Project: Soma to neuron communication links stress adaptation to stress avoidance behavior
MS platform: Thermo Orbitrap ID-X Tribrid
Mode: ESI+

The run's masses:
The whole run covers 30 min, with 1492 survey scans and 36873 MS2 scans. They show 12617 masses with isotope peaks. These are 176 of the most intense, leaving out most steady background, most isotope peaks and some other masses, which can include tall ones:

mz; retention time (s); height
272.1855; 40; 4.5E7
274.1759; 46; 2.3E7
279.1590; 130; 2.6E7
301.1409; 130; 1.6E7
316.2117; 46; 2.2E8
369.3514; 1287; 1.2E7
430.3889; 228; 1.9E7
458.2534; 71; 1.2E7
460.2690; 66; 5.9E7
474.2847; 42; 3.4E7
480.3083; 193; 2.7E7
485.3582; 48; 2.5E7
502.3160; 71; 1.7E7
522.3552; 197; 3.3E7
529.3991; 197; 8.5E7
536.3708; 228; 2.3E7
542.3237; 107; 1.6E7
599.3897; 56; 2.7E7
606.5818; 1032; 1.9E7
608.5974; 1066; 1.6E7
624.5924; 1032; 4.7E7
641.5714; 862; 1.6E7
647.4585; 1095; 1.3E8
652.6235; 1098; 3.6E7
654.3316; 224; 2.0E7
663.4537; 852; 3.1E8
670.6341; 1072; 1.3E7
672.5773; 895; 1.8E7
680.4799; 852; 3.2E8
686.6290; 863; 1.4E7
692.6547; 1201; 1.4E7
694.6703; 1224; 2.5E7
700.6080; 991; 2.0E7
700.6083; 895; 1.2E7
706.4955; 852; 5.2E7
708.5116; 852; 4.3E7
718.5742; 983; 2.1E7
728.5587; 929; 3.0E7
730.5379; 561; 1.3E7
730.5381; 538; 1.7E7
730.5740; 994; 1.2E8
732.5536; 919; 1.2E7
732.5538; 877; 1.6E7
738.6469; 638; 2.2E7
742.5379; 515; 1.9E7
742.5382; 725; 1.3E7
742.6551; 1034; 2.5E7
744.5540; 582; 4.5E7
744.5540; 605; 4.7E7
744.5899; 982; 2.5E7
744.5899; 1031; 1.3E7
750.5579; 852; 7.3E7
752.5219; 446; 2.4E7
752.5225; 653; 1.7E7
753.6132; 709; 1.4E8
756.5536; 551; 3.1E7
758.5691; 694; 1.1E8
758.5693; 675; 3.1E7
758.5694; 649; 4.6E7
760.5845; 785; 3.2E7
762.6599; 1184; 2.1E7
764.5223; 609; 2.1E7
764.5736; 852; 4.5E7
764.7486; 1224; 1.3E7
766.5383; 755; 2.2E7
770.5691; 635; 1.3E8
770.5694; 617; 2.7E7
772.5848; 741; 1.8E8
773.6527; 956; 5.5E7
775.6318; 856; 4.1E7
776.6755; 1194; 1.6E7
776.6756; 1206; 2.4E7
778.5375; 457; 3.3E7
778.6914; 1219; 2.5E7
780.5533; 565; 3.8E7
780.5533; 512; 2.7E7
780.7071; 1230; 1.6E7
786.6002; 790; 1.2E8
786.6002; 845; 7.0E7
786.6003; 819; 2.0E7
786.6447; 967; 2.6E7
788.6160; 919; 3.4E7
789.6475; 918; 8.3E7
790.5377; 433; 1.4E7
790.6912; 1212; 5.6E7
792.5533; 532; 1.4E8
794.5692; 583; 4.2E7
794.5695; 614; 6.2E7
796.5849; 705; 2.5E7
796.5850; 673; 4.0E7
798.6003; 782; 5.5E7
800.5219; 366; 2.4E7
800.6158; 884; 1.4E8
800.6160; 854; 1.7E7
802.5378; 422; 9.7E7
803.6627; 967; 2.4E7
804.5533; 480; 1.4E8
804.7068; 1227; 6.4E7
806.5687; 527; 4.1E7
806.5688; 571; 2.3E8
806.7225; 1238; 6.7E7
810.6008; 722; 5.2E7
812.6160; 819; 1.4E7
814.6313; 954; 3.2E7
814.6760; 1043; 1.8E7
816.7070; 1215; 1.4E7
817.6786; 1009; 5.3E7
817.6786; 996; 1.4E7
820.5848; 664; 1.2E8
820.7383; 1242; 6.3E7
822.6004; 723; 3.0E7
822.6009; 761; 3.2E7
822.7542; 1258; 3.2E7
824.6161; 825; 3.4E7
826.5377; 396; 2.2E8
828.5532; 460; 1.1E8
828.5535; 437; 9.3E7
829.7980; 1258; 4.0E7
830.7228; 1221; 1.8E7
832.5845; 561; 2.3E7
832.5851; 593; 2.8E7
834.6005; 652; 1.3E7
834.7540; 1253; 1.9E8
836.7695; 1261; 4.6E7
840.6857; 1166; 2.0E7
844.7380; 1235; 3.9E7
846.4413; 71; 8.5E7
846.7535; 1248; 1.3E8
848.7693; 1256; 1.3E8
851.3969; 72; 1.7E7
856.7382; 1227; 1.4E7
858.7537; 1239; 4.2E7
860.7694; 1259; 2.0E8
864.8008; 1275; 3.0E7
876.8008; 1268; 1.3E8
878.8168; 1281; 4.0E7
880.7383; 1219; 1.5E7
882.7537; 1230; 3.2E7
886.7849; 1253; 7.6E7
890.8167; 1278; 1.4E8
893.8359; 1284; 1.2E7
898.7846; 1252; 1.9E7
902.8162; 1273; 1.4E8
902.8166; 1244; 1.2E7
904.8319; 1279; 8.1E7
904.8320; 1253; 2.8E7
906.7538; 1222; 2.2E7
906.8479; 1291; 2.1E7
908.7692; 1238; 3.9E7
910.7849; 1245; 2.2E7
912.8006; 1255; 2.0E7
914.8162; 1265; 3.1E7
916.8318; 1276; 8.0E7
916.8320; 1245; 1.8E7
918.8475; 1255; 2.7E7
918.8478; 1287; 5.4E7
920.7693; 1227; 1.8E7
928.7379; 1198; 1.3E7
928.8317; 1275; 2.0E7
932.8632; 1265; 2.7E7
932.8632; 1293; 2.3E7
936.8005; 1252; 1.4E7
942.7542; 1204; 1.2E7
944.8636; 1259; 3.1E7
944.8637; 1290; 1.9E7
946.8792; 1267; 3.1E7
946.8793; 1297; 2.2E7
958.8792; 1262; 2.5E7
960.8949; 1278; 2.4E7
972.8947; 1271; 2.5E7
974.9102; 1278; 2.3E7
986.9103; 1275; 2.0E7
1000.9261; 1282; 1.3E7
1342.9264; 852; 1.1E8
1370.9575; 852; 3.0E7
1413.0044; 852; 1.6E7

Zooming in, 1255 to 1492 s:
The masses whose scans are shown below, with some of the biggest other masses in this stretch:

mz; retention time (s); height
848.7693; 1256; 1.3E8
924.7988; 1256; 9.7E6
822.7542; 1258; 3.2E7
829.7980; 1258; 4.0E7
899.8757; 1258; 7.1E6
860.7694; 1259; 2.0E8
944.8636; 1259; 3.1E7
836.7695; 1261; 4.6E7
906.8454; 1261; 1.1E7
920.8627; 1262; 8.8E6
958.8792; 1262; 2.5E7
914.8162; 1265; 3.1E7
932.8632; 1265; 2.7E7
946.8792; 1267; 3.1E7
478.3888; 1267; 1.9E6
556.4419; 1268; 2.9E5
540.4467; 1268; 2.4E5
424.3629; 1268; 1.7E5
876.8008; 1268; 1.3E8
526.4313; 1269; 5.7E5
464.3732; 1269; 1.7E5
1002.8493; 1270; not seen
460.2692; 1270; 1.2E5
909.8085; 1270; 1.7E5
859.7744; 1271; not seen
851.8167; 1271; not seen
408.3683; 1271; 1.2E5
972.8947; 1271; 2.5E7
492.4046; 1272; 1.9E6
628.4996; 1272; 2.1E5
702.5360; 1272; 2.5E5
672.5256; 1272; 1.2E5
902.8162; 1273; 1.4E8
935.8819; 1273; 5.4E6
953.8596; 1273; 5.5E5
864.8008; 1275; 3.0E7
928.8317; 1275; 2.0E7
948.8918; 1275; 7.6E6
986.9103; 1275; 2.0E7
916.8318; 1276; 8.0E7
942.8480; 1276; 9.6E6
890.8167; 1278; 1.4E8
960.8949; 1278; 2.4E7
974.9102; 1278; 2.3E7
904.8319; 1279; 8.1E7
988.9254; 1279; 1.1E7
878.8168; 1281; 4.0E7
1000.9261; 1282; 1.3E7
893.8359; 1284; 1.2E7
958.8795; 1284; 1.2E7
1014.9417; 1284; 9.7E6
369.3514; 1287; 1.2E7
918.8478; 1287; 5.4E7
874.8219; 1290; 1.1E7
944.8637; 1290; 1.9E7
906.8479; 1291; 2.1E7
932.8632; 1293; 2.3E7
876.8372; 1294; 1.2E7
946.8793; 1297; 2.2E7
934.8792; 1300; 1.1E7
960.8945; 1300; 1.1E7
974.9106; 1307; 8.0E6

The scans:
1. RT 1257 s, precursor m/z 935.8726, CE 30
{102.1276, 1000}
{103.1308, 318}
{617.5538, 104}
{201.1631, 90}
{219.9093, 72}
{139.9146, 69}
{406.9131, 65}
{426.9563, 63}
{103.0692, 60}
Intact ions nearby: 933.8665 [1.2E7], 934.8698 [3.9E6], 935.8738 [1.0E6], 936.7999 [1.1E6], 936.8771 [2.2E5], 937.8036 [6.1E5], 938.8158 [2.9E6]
The ion is C58H115N2O6+. Another ion of the same compound would help confirm this.

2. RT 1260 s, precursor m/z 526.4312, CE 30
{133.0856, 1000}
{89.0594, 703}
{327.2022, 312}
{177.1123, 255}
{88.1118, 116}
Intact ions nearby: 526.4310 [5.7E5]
Likely formula C27H56O8 ([M+NH4]+, ion C27H60NO8+). Class: Organooxygen compounds.
Candidates for C27H56O8 [M+NH4]+, with the chance of each: CCCCCCCCCCCCCOCCOCCOCCOCCOCCOCCOCCO 19% | CCCCCCCCCCCC(C)OCCOCCOCCOCCOCCOCCOCCO (in silico) 10% | not listed 71%

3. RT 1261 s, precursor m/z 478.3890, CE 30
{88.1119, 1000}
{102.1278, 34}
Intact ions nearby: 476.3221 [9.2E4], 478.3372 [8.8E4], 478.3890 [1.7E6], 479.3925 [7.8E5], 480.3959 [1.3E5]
Ion formula probably C29H52NO4+. Class: Steroids and steroid derivatives.

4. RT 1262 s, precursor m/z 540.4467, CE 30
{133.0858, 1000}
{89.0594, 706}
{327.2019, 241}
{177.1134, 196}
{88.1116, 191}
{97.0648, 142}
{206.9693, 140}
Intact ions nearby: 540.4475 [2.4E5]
Tentatively CCCCCCCCCCCCCCOCCOCCOCCOCCOCCOCCOCCO or a related isomer (C28H58O8, [M+NH4]+). Class: Organooxygen compounds.

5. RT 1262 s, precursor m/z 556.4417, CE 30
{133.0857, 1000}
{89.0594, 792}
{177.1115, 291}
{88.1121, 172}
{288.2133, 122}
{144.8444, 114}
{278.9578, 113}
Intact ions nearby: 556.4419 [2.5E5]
[M+NH4]+ of C28H58O9; probably Octaethylene glycol monododecyl ether, CCCCCCCCCCCCOCCOCCOCCOCCOCCOCCOCCOCCO or a near isomer. Class: Organooxygen compounds.

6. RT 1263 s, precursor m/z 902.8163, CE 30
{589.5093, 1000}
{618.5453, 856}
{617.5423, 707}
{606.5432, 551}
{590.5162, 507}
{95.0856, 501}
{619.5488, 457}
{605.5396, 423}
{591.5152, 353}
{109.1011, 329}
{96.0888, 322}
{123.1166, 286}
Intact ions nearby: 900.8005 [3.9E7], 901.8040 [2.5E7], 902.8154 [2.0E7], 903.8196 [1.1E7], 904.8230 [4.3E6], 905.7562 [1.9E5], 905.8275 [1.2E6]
The ion is C57H108NO6+.

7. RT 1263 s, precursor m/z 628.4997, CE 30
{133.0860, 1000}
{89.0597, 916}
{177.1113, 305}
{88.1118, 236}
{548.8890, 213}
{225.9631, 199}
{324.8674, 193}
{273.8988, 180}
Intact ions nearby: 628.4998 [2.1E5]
Assigned ions: 133.0860 C6H13O3+, 89.0597 C4H9O2+. The ion is C32H70NO10+. Class: Organooxygen compounds.

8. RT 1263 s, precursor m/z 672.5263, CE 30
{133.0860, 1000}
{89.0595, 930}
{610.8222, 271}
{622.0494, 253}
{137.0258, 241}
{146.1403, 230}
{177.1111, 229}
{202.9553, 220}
The ion is C34H74NO11+. Class: Organooxygen compounds.

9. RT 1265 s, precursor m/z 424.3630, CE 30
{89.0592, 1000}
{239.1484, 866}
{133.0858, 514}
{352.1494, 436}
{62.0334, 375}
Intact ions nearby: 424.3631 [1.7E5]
Tentatively Laureth-5, CCCCCCCCCCCCOCCOCCOCCOCCOCCO or a related isomer (C22H46O6, [M+NH4]+). Class: Organooxygen compounds.

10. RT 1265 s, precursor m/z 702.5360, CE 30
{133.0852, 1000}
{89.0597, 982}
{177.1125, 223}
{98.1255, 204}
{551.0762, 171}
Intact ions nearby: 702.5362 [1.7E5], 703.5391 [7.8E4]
Peaks explained: 177.1125 C8H17O4+, 133.0852 C6H13O3+, 89.0597 C4H9O2+. Tentatively CCCCCCCCCCCCCOCCOCCOCCOCCOCCOCCOCCOCCOCCOCCOCCO or a related isomer (C35H72O12, [M+NH4]+). Class: Organooxygen compounds.
Candidates for C35H72O12 [M+NH4]+, with the chance of each: CCCCCCCCCCCCCOCCOCCOCCOCCOCCOCCOCCOCCOCCOCCOCCO 15% | not listed 85%

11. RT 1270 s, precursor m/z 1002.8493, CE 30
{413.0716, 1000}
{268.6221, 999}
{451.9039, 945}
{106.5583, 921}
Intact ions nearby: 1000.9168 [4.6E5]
Ion formula probably C63H113NNaO6+. Another ion of the same compound would help confirm this. Some main peaks are unassigned, so the spectrum may be mixed.

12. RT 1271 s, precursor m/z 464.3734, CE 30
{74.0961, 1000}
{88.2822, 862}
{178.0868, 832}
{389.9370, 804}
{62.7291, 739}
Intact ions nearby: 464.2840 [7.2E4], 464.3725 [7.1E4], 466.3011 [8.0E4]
Ion formula probably C28H50NO4+. Some main peaks are unassigned, so the spectrum may be mixed. The spectrum may be mixed.

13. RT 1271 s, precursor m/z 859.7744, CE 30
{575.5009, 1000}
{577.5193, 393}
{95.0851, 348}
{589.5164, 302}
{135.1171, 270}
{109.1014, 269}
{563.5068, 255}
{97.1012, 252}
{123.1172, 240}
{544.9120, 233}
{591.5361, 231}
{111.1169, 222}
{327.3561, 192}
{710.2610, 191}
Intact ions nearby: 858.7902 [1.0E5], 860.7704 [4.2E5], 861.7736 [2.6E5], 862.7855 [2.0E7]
Ion formula probably C55H103O6+.

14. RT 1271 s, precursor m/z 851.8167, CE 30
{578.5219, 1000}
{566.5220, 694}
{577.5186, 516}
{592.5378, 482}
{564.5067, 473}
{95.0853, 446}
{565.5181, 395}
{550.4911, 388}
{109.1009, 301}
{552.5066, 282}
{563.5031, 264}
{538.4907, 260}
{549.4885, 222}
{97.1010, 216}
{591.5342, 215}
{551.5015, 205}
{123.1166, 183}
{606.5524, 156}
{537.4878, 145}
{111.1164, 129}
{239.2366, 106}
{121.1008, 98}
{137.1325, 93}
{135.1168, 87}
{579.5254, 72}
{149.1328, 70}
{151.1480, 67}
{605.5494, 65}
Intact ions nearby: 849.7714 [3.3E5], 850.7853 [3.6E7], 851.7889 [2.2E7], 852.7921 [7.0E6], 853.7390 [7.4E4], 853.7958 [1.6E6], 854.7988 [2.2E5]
Ion formula probably C53H107N2O5+. Another ion of the same compound would help confirm this.

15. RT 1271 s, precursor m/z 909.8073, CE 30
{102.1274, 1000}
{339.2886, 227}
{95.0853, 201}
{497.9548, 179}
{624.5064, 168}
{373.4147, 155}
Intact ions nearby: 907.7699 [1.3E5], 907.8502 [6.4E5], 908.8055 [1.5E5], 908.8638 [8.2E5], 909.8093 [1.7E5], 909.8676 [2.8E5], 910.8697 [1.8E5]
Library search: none. No confident formula. Low-mass fragments fit 102.1274 C6H16N+, 95.0853 C7H11+. The spectrum may be mixed.

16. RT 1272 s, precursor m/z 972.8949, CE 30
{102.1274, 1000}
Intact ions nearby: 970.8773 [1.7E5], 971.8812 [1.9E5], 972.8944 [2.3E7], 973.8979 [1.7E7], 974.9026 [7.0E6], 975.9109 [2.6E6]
Ion formula probably C62H118NO6+.

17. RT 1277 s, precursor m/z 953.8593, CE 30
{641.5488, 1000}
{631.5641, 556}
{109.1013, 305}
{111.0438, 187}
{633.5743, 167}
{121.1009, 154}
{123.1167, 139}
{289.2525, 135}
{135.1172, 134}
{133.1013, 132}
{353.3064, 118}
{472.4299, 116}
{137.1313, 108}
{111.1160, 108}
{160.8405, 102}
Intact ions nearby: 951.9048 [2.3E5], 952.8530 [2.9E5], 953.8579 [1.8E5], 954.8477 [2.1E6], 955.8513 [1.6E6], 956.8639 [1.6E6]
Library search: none. No confident formula. Low-mass fragments fit 133.1013 C10H13+, 123.1167 C9H15+, 121.1009 C9H13+, 111.0438 C6H7O2+, 109.1013 C8H13+.

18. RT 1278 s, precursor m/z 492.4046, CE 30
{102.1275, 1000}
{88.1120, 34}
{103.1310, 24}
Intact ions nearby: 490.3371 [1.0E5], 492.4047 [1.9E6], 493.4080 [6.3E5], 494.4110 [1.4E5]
Ion formula probably C30H54NO4+.

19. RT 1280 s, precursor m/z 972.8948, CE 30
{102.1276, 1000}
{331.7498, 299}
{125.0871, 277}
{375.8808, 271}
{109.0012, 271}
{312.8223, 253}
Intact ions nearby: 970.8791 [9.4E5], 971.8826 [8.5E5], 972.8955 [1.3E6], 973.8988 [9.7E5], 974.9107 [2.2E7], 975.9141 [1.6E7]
Ion formula probably C62H118NO6+. Class: Glycerolipids.

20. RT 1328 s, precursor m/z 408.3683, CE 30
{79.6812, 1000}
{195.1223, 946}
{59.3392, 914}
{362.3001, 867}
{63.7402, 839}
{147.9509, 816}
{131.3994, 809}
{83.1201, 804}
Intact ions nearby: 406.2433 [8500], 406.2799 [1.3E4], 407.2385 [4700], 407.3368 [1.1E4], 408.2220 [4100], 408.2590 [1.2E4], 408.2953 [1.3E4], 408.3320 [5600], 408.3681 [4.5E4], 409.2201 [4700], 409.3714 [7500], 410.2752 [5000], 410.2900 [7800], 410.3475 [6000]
Ion formula probably C22H50NO5+. A better scan would help confirm this. Some main peaks are unassigned, so the spectrum may be mixed.

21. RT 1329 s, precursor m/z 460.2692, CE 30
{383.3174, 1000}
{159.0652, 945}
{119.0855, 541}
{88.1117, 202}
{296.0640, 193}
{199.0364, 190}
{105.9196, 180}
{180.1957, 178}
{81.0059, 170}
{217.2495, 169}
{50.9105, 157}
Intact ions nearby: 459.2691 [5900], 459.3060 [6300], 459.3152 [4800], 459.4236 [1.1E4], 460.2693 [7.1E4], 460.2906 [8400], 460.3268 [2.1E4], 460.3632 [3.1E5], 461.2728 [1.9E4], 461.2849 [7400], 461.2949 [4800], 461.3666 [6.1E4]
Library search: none. No confident formula. Low-mass fragments fit 159.0652 C7H11O4+, 119.0855 C9H11+, 88.1117 C5H14N+. The spectrum may be mixed.

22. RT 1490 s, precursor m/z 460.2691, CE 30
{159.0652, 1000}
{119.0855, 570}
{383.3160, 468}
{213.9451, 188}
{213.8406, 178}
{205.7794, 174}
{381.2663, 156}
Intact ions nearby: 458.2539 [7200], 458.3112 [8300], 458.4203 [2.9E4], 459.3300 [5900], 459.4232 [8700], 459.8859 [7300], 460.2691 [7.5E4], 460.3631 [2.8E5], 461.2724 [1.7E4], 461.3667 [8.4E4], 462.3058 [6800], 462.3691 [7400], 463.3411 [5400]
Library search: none. No confident formula. Low-mass fragments fit 159.0652 C7H11O4+, 119.0855 C9H11+. The spectrum may be mixed.

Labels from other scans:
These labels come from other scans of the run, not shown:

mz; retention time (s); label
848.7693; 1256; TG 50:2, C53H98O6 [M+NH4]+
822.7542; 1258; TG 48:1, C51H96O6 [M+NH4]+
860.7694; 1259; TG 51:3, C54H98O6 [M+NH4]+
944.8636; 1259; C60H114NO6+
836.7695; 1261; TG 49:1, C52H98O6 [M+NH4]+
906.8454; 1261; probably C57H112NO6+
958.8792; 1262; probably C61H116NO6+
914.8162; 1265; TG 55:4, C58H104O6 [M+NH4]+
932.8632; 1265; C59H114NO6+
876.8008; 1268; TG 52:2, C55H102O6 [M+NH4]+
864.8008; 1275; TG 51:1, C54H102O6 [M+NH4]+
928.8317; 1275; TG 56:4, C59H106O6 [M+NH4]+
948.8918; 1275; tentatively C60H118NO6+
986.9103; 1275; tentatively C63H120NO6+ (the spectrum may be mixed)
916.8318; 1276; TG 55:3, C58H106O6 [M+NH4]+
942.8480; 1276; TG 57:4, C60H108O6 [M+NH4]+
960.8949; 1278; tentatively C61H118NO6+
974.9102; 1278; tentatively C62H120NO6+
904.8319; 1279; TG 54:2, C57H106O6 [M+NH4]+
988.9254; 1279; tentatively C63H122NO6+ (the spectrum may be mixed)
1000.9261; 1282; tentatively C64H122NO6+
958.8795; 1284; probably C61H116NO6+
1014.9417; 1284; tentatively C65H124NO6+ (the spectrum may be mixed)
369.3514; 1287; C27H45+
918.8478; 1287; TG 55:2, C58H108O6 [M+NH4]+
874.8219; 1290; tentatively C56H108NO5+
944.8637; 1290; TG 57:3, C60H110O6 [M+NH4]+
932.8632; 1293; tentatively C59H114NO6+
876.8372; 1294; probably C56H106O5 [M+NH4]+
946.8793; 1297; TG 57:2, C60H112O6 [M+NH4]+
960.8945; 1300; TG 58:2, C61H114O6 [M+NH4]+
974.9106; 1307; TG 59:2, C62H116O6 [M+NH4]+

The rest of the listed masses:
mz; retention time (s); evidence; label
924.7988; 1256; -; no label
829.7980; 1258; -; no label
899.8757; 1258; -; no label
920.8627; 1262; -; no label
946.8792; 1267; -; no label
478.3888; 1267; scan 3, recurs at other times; tentatively C29H52NO4+ (perhaps background, or a peak's tail)
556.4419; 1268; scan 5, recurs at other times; likely Octaethylene glycol monododecyl ether or an isomer, C28H58O9 [M+NH4]+, usually a lab contaminant (perhaps background, or a peak's tail)
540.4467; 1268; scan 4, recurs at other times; tentatively CCCCCCCCCCCCCCOCCOCCOCCOCCOCCOCCOCCO or an isomer, C28H58O8 [M+NH4]+, usually a lab contaminant (perhaps background, or a peak's tail)
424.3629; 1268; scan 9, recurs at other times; tentatively Laureth-5 or an isomer, C22H46O6 [M+NH4]+, usually a lab contaminant (perhaps background, or a peak's tail)
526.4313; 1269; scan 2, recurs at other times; probably C27H56O8 [M+NH4]+ (perhaps background, or a peak's tail)
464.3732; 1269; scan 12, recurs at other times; tentatively C28H50NO4+ (the spectrum may be mixed) (perhaps background, or a peak's tail)
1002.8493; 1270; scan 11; tentatively C63H113NNaO6+ (the spectrum may be mixed) (not in the survey scan, so doubtful)
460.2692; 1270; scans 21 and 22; no label
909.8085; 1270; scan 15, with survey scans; probably an isotope peak of 908.8049
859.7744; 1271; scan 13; tentatively C55H103O6+ (not in the survey scan, so doubtful)
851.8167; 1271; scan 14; tentatively C53H107N2O5+ (not in the survey scan, so doubtful)
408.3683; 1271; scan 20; tentatively C22H50NO5+ (the spectrum may be mixed)
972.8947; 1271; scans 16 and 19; tentatively C62H118NO6+
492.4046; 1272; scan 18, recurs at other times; tentatively C30H54NO4+ (perhaps background, or a peak's tail)
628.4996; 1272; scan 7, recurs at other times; C32H70NO10+ (perhaps background, or a peak's tail)
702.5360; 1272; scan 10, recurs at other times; tentatively CCCCCCCCCCCCCOCCOCCOCCOCCOCCOCCOCCOCCOCCOCCOCCO or an isomer, C35H72O12 [M+NH4]+, usually a lab contaminant (perhaps background, or a peak's tail)
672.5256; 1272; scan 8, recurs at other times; C34H74NO11+ (perhaps background, or a peak's tail)
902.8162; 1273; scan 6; probably C57H108NO6+
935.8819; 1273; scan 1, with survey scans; probably an isotope peak of 934.8759, and not the ion that its scan alone suggests
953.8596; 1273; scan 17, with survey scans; probably an isotope peak of 952.8565
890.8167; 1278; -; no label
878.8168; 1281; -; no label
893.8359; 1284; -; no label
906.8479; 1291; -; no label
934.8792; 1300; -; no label